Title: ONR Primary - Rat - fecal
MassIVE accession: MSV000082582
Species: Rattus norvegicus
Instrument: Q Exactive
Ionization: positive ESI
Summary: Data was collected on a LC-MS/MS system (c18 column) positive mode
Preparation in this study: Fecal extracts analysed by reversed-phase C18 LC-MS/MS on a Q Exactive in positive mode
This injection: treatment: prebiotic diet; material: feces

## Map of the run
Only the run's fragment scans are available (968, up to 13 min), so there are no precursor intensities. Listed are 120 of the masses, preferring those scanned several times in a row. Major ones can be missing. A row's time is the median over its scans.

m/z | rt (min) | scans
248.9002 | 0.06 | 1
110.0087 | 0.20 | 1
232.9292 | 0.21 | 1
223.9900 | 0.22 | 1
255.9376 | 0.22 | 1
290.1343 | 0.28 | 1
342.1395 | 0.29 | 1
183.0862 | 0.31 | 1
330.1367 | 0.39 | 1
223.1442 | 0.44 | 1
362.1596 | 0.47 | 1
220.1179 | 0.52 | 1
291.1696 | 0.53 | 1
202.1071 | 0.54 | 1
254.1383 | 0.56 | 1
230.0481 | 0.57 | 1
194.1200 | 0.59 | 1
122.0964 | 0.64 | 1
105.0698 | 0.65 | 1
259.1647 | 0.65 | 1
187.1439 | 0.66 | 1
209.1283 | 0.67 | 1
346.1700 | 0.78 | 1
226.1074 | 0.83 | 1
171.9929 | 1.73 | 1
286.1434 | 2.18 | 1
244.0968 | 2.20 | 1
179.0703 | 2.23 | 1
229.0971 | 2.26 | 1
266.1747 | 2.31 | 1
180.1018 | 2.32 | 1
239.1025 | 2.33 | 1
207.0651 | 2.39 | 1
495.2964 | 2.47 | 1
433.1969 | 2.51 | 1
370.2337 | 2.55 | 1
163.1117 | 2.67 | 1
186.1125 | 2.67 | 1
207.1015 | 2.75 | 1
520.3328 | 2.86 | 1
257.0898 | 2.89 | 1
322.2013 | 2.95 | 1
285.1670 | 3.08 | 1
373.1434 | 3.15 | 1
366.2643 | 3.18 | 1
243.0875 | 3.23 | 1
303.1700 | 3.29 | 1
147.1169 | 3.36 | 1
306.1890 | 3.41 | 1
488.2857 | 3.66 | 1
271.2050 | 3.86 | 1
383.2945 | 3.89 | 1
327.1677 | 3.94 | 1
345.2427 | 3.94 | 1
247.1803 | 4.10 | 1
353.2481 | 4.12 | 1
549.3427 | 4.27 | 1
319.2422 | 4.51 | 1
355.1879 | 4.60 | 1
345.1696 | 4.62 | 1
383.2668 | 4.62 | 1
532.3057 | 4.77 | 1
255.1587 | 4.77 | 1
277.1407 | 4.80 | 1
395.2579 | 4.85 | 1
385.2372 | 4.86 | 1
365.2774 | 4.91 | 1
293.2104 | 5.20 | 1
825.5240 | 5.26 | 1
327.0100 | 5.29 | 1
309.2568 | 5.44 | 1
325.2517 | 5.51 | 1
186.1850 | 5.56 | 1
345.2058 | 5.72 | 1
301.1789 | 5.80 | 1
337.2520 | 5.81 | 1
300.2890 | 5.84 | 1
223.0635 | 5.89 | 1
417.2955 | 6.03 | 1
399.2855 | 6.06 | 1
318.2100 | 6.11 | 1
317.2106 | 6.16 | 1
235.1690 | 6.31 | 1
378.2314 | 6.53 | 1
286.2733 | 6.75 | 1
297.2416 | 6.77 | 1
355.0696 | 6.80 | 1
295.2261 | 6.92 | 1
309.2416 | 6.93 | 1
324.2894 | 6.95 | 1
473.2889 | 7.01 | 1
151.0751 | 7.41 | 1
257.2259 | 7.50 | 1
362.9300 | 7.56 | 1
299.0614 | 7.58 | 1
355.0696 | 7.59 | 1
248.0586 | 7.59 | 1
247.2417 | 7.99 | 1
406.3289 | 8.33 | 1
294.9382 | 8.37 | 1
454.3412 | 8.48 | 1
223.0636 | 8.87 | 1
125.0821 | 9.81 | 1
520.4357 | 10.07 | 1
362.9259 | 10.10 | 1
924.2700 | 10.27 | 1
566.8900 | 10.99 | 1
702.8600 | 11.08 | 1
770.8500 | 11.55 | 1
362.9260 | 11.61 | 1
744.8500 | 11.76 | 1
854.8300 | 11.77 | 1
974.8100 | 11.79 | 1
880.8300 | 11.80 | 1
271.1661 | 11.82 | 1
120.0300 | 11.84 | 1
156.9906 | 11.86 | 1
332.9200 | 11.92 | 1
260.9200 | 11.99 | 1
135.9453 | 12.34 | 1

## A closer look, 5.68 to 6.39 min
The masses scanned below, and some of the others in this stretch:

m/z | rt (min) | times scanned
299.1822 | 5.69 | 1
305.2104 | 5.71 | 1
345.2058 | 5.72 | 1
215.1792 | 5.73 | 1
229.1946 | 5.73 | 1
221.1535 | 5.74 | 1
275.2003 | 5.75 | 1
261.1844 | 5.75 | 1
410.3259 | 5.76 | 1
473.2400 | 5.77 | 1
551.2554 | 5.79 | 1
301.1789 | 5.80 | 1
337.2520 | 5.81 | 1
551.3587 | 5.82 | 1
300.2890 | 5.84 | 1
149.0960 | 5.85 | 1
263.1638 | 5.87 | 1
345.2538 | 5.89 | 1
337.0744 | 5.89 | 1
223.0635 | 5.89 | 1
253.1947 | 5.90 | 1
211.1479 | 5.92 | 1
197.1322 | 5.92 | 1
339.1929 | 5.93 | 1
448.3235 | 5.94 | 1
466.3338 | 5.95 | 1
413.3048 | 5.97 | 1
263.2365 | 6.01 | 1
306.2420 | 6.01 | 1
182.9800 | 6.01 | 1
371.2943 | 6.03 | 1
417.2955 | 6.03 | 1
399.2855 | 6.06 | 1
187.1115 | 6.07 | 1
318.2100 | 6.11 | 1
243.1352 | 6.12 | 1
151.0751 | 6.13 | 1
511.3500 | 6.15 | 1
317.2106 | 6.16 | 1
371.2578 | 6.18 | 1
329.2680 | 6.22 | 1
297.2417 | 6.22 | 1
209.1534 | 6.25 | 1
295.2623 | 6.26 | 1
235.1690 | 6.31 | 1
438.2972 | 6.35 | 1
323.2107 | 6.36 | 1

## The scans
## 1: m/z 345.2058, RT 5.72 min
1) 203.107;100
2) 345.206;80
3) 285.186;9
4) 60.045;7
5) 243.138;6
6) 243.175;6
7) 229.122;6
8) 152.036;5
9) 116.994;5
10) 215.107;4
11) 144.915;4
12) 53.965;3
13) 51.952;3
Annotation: Ion C21H29O4+, likely [M+H]+ of C21H28O4; structure open. Class: Prenol lipids.
Ranked candidates for C21H28O4 [M+H]+: COC(=O)C1(C)CCCC2(C)c3cc(O)c(C(C)C)cc3C(=O)CC12 0.13 | COC(=O)C1(C)CCCC2(C)c3cc(OC)c(C(C)=O)cc3CCC12 0.10 | COC(=O)C1(C)CCCC2(C)c3ccc(C(C)C)cc3OC(=O)CC12 0.05 | none of these 0.72
Fragment ions: 203.107 C13H15O2+ | 215.107 C14H15O2+ | 229.122 C15H17O2+ | 243.138 C16H19O2+ | 243.175 C17H23O+ | 285.186 C19H25O2+ loss of C2H4O2 | 345.206 C21H29O4+ (precursor)

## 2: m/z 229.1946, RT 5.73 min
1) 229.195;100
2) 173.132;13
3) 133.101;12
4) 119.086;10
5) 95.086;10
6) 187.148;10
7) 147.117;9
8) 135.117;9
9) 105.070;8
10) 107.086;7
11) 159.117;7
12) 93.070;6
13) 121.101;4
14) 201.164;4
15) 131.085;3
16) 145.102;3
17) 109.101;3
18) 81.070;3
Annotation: Composition C17H25+; not identified further.
Fragment ions: 81.070 C6H9+ | 93.070 C7H9+ | 95.086 C7H11+ | 105.070 C8H9+ | 107.086 C8H11+ | 109.101 C8H13+ | 119.086 C9H11+ | 121.101 C9H13+ | 131.085 C10H11+ loss of C7H14 | 133.101 C10H13+ loss of C7H12 | 135.117 C10H15+ loss of C7H10 | 145.102 C11H13+ loss of C6H12 | 147.117 C11H15+ loss of C6H10 | 159.117 C12H15+ loss of C5H10 | 173.132 C13H17+ loss of C4H8 | 187.148 C14H19+ loss of C3H6 | 201.164 C15H21+ loss of C2H4 | 229.195 C17H25+ (precursor)

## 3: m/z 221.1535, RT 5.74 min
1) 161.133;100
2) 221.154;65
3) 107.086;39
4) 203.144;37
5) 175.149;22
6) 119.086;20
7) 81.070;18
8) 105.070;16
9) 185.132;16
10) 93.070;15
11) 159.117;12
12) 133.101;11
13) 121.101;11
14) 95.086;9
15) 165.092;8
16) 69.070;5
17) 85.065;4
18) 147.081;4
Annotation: Composition C14H21O2+; not identified further.
Fragment ions: 69.070 C5H9+ | 81.070 C6H9+ | 85.065 C5H9O+ | 93.070 C7H9+ | 95.086 C7H11+ | 105.070 C8H9+ | 107.086 C8H11+ | 119.086 C9H11+ | 121.101 C9H13+ | 133.101 C10H13+ loss of C4H8O2 | 147.081 C10H11O+ loss of C4H10O | 159.117 C12H15+ loss of C2H6O2 | 161.133 C12H17+ loss of C2H4O2 | 165.092 C10H13O2+ loss of C4H8 | 175.149 C13H19+ loss of CH2O2 | 185.132 C14H17+ loss of 2 H2O | 203.144 C14H19O+ loss of H2O | 221.154 C14H21O2+ (precursor)

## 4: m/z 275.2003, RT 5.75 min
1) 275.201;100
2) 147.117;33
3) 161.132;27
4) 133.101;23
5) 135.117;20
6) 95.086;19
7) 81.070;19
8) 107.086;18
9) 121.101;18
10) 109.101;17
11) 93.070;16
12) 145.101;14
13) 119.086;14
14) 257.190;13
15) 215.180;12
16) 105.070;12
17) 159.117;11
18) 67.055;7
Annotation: Composition C18H27O2+; not identified further.
Fragment ions: 67.055 C5H7+ | 81.070 C6H9+ | 93.070 C7H9+ | 95.086 C7H11+ | 105.070 C8H9+ | 107.086 C8H11+ | 109.101 C8H13+ | 119.086 C9H11+ | 121.101 C9H13+ | 133.101 C10H13+ | 135.117 C10H15+ | 145.101 C11H13+ | 147.117 C11H15+ | 159.117 C12H15+ | 161.132 C12H17+ | 215.180 C16H23+ loss of C2H4O2 | 257.190 C18H25O+ loss of H2O | 275.201 C18H27O2+ (precursor)

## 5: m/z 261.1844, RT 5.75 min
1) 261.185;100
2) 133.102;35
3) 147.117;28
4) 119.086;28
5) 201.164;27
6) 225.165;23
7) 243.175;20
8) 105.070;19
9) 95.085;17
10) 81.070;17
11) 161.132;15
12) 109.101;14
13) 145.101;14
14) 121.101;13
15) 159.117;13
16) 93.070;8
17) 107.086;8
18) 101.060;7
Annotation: Composition C17H25O2+; not identified further.
Fragment ions: 81.070 C6H9+ | 93.070 C7H9+ | 95.085 C7H11+ | 101.060 C5H9O2+ | 105.070 C8H9+ | 107.086 C8H11+ | 109.101 C8H13+ | 119.086 C9H11+ | 121.101 C9H13+ | 133.102 C10H13+ | 145.101 C11H13+ | 147.117 C11H15+ | 159.117 C12H15+ | 161.132 C12H17+ | 201.164 C15H21+ loss of C2H4O2 | 243.175 C17H23O+ loss of H2O | 261.185 C17H25O2+ (precursor)

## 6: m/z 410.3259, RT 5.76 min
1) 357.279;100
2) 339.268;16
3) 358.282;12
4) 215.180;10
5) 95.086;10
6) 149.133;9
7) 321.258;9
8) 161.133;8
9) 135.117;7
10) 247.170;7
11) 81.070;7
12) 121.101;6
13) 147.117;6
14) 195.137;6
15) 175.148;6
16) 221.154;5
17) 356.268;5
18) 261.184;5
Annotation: ChenoDeoxyCholic acid, CC(CCC(=O)O)C1CCC2C3C(O)CC4CC(O)CCC4(C)C3CCC12C or a close isomer (C24H40O4, [M+NH4]+). Class: Steroids and steroid derivatives.
Fragment ions: 81.070 C6H9+ | 95.086 C7H11+ | 121.101 C9H13+ | 135.117 C10H15+ | 147.117 C11H15+ | 149.133 C11H17+ | 161.133 C12H17+ | 175.148 C13H19+ | 195.137 C12H19O2+ | 215.180 C16H23+ | 221.154 C14H21O2+ | 321.258 C24H33+ | 339.268 C24H35O+ | 357.279 C24H37O2+ loss of 2 H2O + NH3

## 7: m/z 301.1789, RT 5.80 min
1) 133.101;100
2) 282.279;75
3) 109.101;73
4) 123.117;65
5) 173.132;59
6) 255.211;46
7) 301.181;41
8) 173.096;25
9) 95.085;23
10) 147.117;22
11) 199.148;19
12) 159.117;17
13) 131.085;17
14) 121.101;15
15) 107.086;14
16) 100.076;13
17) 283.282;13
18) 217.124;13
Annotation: Tentative composition C19H25O3+.
Fragment ions: 95.085 C7H11+ | 107.086 C8H11+ | 109.101 C8H13+ | 121.101 C9H13+ | 123.117 C9H15+ | 131.085 C10H11+ | 133.101 C10H13+ | 147.117 C11H15+ | 159.117 C12H15+ | 173.096 C12H13O+ | 173.132 C13H17+ | 199.148 C15H19+ | 301.181 C19H25O3+ (precursor)

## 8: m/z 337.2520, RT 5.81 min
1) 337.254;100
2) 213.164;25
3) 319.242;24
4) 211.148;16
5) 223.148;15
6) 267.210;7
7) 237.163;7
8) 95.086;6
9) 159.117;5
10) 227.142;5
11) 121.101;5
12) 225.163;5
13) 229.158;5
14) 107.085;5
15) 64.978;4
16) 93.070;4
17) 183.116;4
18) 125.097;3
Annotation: Composition C24H33O+; not identified further.
Fragment ions: 93.070 C7H9+ | 95.086 C7H11+ | 107.085 C8H11+ | 121.101 C9H13+ | 125.097 C8H13O+ | 159.117 C12H15+ | 183.116 C14H15+ | 211.148 C16H19+ | 213.164 C16H21+ | 223.148 C17H19+ | 225.163 C17H21+ | 227.142 C16H19O+ | 229.158 C16H21O+ | 237.163 C18H21+ | 267.210 C20H27+ loss of C4H6O | 319.242 C24H31+ loss of H2O | 337.254 C24H33O+ (precursor)

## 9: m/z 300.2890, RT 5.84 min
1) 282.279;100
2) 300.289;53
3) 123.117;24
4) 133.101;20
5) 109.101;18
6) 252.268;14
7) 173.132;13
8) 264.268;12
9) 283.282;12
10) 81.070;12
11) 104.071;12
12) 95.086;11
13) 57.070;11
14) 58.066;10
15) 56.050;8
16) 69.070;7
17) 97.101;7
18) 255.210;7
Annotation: Ion C18H38NO2+, likely [M+H]+ of C18H37NO2; structure open.
Fragment ions: 56.050 C3H6N+ | 57.070 C4H9+ | 58.066 C3H8N+ | 69.070 C5H9+ | 81.070 C6H9+ | 95.086 C7H11+ | 97.101 C7H13+ | 104.071 C4H10NO2+ | 109.101 C8H13+ | 123.117 C9H15+ | 133.101 C10H13+ | 252.268 C17H34N+ loss of CH4O2 | 264.268 C18H34N+ loss of 2 H2O | 282.279 C18H36NO+ loss of H2O | 300.289 C18H38NO2+ (precursor)

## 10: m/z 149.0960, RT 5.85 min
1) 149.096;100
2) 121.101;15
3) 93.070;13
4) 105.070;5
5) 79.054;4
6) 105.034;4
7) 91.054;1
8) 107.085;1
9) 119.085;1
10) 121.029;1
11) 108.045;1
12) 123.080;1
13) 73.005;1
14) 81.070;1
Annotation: Composition C10H13O+; not identified further.
Fragment ions: 79.054 C6H7+ loss of C4H6O | 91.054 C7H7+ loss of C3H6O | 93.070 C7H9+ loss of C3H4O | 105.034 C7H5O+ loss of C3H8 | 105.070 C8H9+ loss of C2H4O | 107.085 C8H11+ loss of C2H2O | 119.085 C9H11+ loss of CH2O | 121.101 C9H13+ loss of CO | 123.080 C8H11O+ loss of C2H2 | 149.096 C10H13O+ (precursor)

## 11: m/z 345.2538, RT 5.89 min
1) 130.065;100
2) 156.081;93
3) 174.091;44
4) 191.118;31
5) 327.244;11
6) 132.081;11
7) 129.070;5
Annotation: Ion C21H33N2O2+, likely [M+H]+ of C21H32N2O2; structure open. Class: Indoles and derivatives.
Ranked candidates for C21H32N2O2 [M+H]+: CCCCCCCCCC(=O)NC(CO)Cc1c[nH]c2ccccc12 (in silico) 0.21 | none of these 0.79
Fragment ions: 129.070 C10H9+ | 130.065 C9H8N+ | 132.081 C9H10N+ | 156.081 C11H10N+ | 174.091 C11H12NO+ | 191.118 C11H15N2O+ | 327.244 C21H31N2O+ loss of H2O

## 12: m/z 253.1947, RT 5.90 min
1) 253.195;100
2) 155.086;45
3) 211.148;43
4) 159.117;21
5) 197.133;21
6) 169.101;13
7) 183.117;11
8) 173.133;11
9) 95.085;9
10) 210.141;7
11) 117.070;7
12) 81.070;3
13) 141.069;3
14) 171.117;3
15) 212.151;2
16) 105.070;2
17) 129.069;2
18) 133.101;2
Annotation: Composition C19H25+; not identified further.
Fragment ions: 81.070 C6H9+ | 95.085 C7H11+ | 105.070 C8H9+ | 117.070 C9H9+ | 129.069 C10H9+ | 133.101 C10H13+ | 141.069 C11H9+ | 155.086 C12H11+ loss of C7H14 | 159.117 C12H15+ loss of C7H10 | 169.101 C13H13+ loss of C6H12 | 171.117 C13H15+ loss of C6H10 | 173.133 C13H17+ loss of C6H8 | 183.117 C14H15+ loss of C5H10 | 197.133 C15H17+ loss of C4H8 | 210.141 C16H18+• | 211.148 C16H19+ loss of C3H6 | 253.195 C19H25+ (precursor)

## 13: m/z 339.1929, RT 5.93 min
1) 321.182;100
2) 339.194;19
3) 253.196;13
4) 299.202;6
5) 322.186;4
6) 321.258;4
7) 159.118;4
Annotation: Ion C20H28NaO3+, likely [M+Na]+ of C20H28O3; structure open.
Ranked candidates for C20H28O3 [M+Na]+: CC(C)(O)c1ccc2c(c1)CCC1C(C)(C(=O)O)CCCC21C 0.46 | CC(C)c1ccc2c(c1)C(O)CC1C(C)(C(=O)O)CCCC21C 0.10 | none of these 0.44
Fragment ions: 253.196 C19H25+ loss of CH3NaO3 | 299.202 C20H27O2+ loss of HNaO | 321.182 C20H26NaO2+ loss of H2O | 339.194 C20H28NaO3+ (precursor)

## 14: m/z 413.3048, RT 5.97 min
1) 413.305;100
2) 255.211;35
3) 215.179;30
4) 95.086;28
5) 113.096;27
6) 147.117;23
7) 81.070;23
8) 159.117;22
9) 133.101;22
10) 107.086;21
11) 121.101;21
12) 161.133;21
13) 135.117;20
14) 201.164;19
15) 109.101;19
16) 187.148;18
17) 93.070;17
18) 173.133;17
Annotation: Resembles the [M+H]+ spectrum of Dehydroeburicoic acid (C=C(CCC(C(=O)O)C1CCC2(C)C3=CCC4C(C)(CCC(O)C4(C)C)C3=CCC12C)C(C)C, m/z 469.3676); the precursor differs by -C4H8. So [M+H]+ of C27H40O3. The formula is firmer than the structure.
Fragment ions: 81.070 C6H9+ | 93.070 C7H9+ | 95.086 C7H11+ | 107.086 C8H11+ | 109.101 C8H13+ | 121.101 C9H13+ | 133.101 C10H13+ | 135.117 C10H15+ | 147.117 C11H15+ | 159.117 C12H15+ | 161.133 C12H17+ | 173.133 C13H17+ | 187.148 C14H19+ | 201.164 C15H21+ | 215.179 C16H23+ | 413.305 C27H41O3+ (precursor)

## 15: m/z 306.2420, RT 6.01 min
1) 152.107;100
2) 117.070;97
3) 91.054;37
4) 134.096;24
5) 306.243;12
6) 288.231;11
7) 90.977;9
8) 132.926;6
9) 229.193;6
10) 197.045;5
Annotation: Composition C19H32NO2+; not identified further.
Fragment ions: 91.054 C7H7+ | 117.070 C9H9+ | 134.096 C9H12N+ | 152.107 C9H14NO+ | 306.243 C19H32NO2+ (precursor)

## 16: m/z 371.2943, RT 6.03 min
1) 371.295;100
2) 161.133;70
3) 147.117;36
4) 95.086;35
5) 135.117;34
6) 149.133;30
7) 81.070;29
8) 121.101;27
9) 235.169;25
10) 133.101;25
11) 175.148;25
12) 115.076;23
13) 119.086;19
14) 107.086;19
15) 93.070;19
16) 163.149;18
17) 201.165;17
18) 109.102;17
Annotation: Composition C25H39O2+; not identified further. Class: Steroids and steroid derivatives.
Fragment ions: 81.070 C6H9+ | 93.070 C7H9+ | 95.086 C7H11+ | 107.086 C8H11+ | 109.102 C8H13+ | 115.076 C6H11O2+ | 119.086 C9H11+ | 121.101 C9H13+ | 133.101 C10H13+ | 135.117 C10H15+ | 147.117 C11H15+ | 149.133 C11H17+ | 161.133 C12H17+ | 163.149 C12H19+ | 175.148 C13H19+ | 201.165 C15H21+ | 235.169 C15H23O2+ | 371.295 C25H39O2+ (precursor)

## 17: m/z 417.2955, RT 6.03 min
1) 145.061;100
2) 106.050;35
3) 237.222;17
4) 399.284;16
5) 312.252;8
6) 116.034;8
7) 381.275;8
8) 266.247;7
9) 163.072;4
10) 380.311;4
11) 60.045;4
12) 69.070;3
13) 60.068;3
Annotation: Ion C21H41N2O6+, likely [M+H]+ of C21H40N2O6; structure open. Class: Carboxylic acids and derivatives.
Ranked candidates for C21H40N2O6 [M+H]+: CCCCCCCCCCCCCC(O)CC(=O)NCC(=O)NC(CO)C(=O)O (in silico) 0.15 | CC(C)CCCCCCCCCCC(O)CC(=O)NCC(=O)NC(CO)C(=O)O (in silico) 0.06 | none of these 0.79
Fragment ions: 106.050 C3H8NO3+ | 116.034 C4H6NO3+ | 145.061 C5H9N2O3+ | 163.072 C5H11N2O4+ | 237.222 C16H29O+ | 266.247 C17H32NO+ | 312.252 C18H34NO3+ | 381.275 C21H37N2O4+ loss of 2 H2O | 399.284 C21H39N2O5+ loss of H2O

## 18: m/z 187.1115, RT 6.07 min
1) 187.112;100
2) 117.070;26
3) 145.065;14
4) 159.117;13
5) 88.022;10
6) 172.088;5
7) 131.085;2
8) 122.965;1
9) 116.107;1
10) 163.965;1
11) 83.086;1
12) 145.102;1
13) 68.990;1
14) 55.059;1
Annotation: Composition C13H15O+; not identified further.
Fragment ions: 83.086 C6H11+ | 117.070 C9H9+ loss of C4H6O | 131.085 C10H11+ loss of C3H4O | 145.065 C10H9O+ loss of C3H6 | 159.117 C12H15+ loss of CO | 172.088 C12H12O+• | 187.112 C13H15O+ (precursor)

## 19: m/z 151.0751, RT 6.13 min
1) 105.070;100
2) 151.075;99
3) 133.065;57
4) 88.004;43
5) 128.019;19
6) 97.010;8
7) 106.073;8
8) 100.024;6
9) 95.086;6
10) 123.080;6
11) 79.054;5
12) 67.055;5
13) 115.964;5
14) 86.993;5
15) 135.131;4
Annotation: Ion C9H11O2+, likely [M+H]+ of C9H10O2; structure open.
Fragment ions: 67.055 C5H7+ loss of C4H4O2 | 79.054 C6H7+ loss of C3H4O2 | 95.086 C7H11+ loss of C2O2 | 105.070 C8H9+ loss of CH2O2 | 123.080 C8H11O+ loss of CO | 133.065 C9H9O+ loss of H2O | 151.075 C9H11O2+ (precursor)

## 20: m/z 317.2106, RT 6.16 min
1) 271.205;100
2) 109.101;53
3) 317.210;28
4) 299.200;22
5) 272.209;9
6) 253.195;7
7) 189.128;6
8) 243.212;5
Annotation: Composition C20H29O3+; not identified further.
Fragment ions: 109.101 C8H13+ | 189.128 C13H17O+ | 253.195 C19H25+ loss of CH2O2 + H2O | 271.205 C19H27O+ loss of CH2O2 | 299.200 C20H27O2+ loss of H2O | 317.210 C20H29O3+ (precursor)

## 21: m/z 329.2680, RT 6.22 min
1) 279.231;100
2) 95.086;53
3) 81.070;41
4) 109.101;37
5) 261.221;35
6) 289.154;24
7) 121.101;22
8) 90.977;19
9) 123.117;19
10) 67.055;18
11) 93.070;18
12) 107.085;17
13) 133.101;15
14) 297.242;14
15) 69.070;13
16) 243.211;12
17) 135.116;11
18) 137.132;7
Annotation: Ion C19H37O4+, likely [M+H]+ of C19H36O4; structure open.
Fragment ions: 67.055 C5H7+ | 69.070 C5H9+ | 81.070 C6H9+ | 93.070 C7H9+ | 95.086 C7H11+ | 107.085 C8H11+ | 109.101 C8H13+ | 121.101 C9H13+ | 123.117 C9H15+ | 133.101 C10H13+ | 135.116 C10H15+ | 137.132 C10H17+ | 243.211 C18H27+ | 261.221 C18H29O+ | 279.231 C18H31O2+ | 297.242 C18H33O3+ loss of CH4O

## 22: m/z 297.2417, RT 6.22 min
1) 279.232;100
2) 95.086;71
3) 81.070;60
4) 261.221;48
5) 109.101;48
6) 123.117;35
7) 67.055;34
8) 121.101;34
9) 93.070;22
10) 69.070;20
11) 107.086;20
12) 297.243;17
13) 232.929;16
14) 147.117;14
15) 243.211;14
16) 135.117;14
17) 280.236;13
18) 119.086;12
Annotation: Composition C18H33O3+; not identified further.
Fragment ions: 67.055 C5H7+ | 69.070 C5H9+ | 81.070 C6H9+ | 93.070 C7H9+ | 95.086 C7H11+ | 107.086 C8H11+ | 109.101 C8H13+ | 119.086 C9H11+ | 121.101 C9H13+ | 123.117 C9H15+ | 135.117 C10H15+ | 147.117 C11H15+ | 243.211 C18H27+ loss of 3 H2O | 261.221 C18H29O+ loss of 2 H2O | 279.232 C18H31O2+ loss of H2O | 297.243 C18H33O3+ (precursor)

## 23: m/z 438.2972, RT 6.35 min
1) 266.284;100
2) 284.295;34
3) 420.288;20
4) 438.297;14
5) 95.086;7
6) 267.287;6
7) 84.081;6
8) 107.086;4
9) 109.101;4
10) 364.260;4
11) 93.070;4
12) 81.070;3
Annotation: Lipid LPE O-16:1 (C21H44NO6P, [M+H]+), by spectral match. Belongs to ether lysophosphatidylethanolamine.
Fragment ions: 81.070 C6H9+ | 84.081 C5H10N+ | 95.086 C7H11+ | 266.284 C18H36N+ | 284.295 C18H38NO+ | 364.260 C18H39NO4P+ loss of C3H6O2 | 420.288 C21H43NO5P+ loss of H2O | 438.297 C21H45NO6P+ (precursor)

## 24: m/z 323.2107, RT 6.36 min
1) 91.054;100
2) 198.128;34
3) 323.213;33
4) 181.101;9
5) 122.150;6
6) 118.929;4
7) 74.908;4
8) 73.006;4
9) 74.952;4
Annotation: Ion C21H27N2O+, likely [M+H]+ of C21H26N2O; structure open. Class: Benzene and substituted derivatives.
Ranked candidates for C21H26N2O [M+H]+: 3-Cyclohexyl-1,1-dibenzylurea, O=C(NC1CCCCC1)N(Cc1ccccc1)Cc1ccccc1 0.35 | none of these 0.65
Fragment ions: 91.054 C7H7+ | 181.101 C14H13+ | 198.128 C14H16N+ | 323.213 C21H27N2O+ (precursor)

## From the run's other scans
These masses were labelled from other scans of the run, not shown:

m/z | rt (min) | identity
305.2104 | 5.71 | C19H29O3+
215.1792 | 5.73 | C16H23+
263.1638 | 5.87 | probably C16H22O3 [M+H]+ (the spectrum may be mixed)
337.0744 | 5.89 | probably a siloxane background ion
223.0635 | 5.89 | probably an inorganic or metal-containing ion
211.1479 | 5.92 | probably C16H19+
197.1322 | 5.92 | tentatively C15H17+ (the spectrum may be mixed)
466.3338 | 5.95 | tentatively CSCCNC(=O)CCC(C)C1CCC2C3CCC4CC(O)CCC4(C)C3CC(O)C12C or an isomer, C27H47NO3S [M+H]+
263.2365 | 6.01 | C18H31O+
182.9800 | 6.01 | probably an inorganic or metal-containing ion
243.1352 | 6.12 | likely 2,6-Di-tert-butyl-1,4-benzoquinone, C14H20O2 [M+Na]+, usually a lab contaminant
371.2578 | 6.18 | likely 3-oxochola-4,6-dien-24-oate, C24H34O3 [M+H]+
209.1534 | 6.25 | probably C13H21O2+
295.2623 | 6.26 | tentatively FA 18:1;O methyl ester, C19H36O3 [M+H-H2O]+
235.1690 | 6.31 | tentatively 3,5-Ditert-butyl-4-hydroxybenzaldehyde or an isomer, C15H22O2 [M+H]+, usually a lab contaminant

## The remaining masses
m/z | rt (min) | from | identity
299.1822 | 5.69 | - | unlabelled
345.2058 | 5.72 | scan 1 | probably C21H28O4 [M+H]+
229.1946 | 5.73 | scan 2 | C17H25+
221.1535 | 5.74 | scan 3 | C14H21O2+
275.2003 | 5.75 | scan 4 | C18H27O2+
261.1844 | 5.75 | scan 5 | C17H25O2+
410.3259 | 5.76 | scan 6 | ChenoDeoxyCholic acid or an isomer, C24H40O4 [M+NH4]+
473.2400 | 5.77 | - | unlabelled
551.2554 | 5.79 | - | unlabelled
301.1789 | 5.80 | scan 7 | tentatively C19H25O3+
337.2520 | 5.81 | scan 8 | C24H33O+
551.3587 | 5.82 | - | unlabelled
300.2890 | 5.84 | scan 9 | probably C18H37NO2 [M+H]+
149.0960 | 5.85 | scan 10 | C10H13O+
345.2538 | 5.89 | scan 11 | probably C21H32N2O2 [M+H]+
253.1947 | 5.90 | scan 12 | C19H25+
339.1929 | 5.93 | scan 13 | probably C20H28O3 [M+Na]+
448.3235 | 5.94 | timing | probably [M+H-H2O]+ of the molecule that gives 466.3338 (C27H47NO3S)
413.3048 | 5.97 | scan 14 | probably C27H40O3 [M+H]+
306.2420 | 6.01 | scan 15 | C19H32NO2+
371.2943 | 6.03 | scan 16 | C25H39O2+
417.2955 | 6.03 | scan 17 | probably C21H40N2O6 [M+H]+
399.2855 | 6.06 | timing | probably [M+H-H2O]+ of the molecule that gives 417.2955 (C21H40N2O6)
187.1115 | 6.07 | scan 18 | C13H15O+
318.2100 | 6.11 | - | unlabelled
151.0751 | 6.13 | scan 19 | probably C9H10O2 [M+H]+
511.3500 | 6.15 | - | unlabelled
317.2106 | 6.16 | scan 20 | C20H29O3+
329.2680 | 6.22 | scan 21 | probably C19H36O4 [M+H]+
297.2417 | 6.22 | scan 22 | C18H33O3+
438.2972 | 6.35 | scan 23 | putatively LPE O-16:1, C21H44NO6P [M+H]+
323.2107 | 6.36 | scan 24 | probably C21H26N2O [M+H]+

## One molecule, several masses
- At 5.95 min, 2 masses probably come from one molecule, tentatively CSCCNC(=O)CCC(C)C1CCC2C3CCC4CC(O)CCC4(C)C3CC(O)C12C or an isomer (C27H47NO3S): 466.3338 [M+H]+ and 448.3235 [M+H-H2O]+.
- At 6.03 min, 2 masses probably come from one molecule, C21H40N2O6: 417.2955 [M+H]+ and 399.2855 [M+H-H2O]+.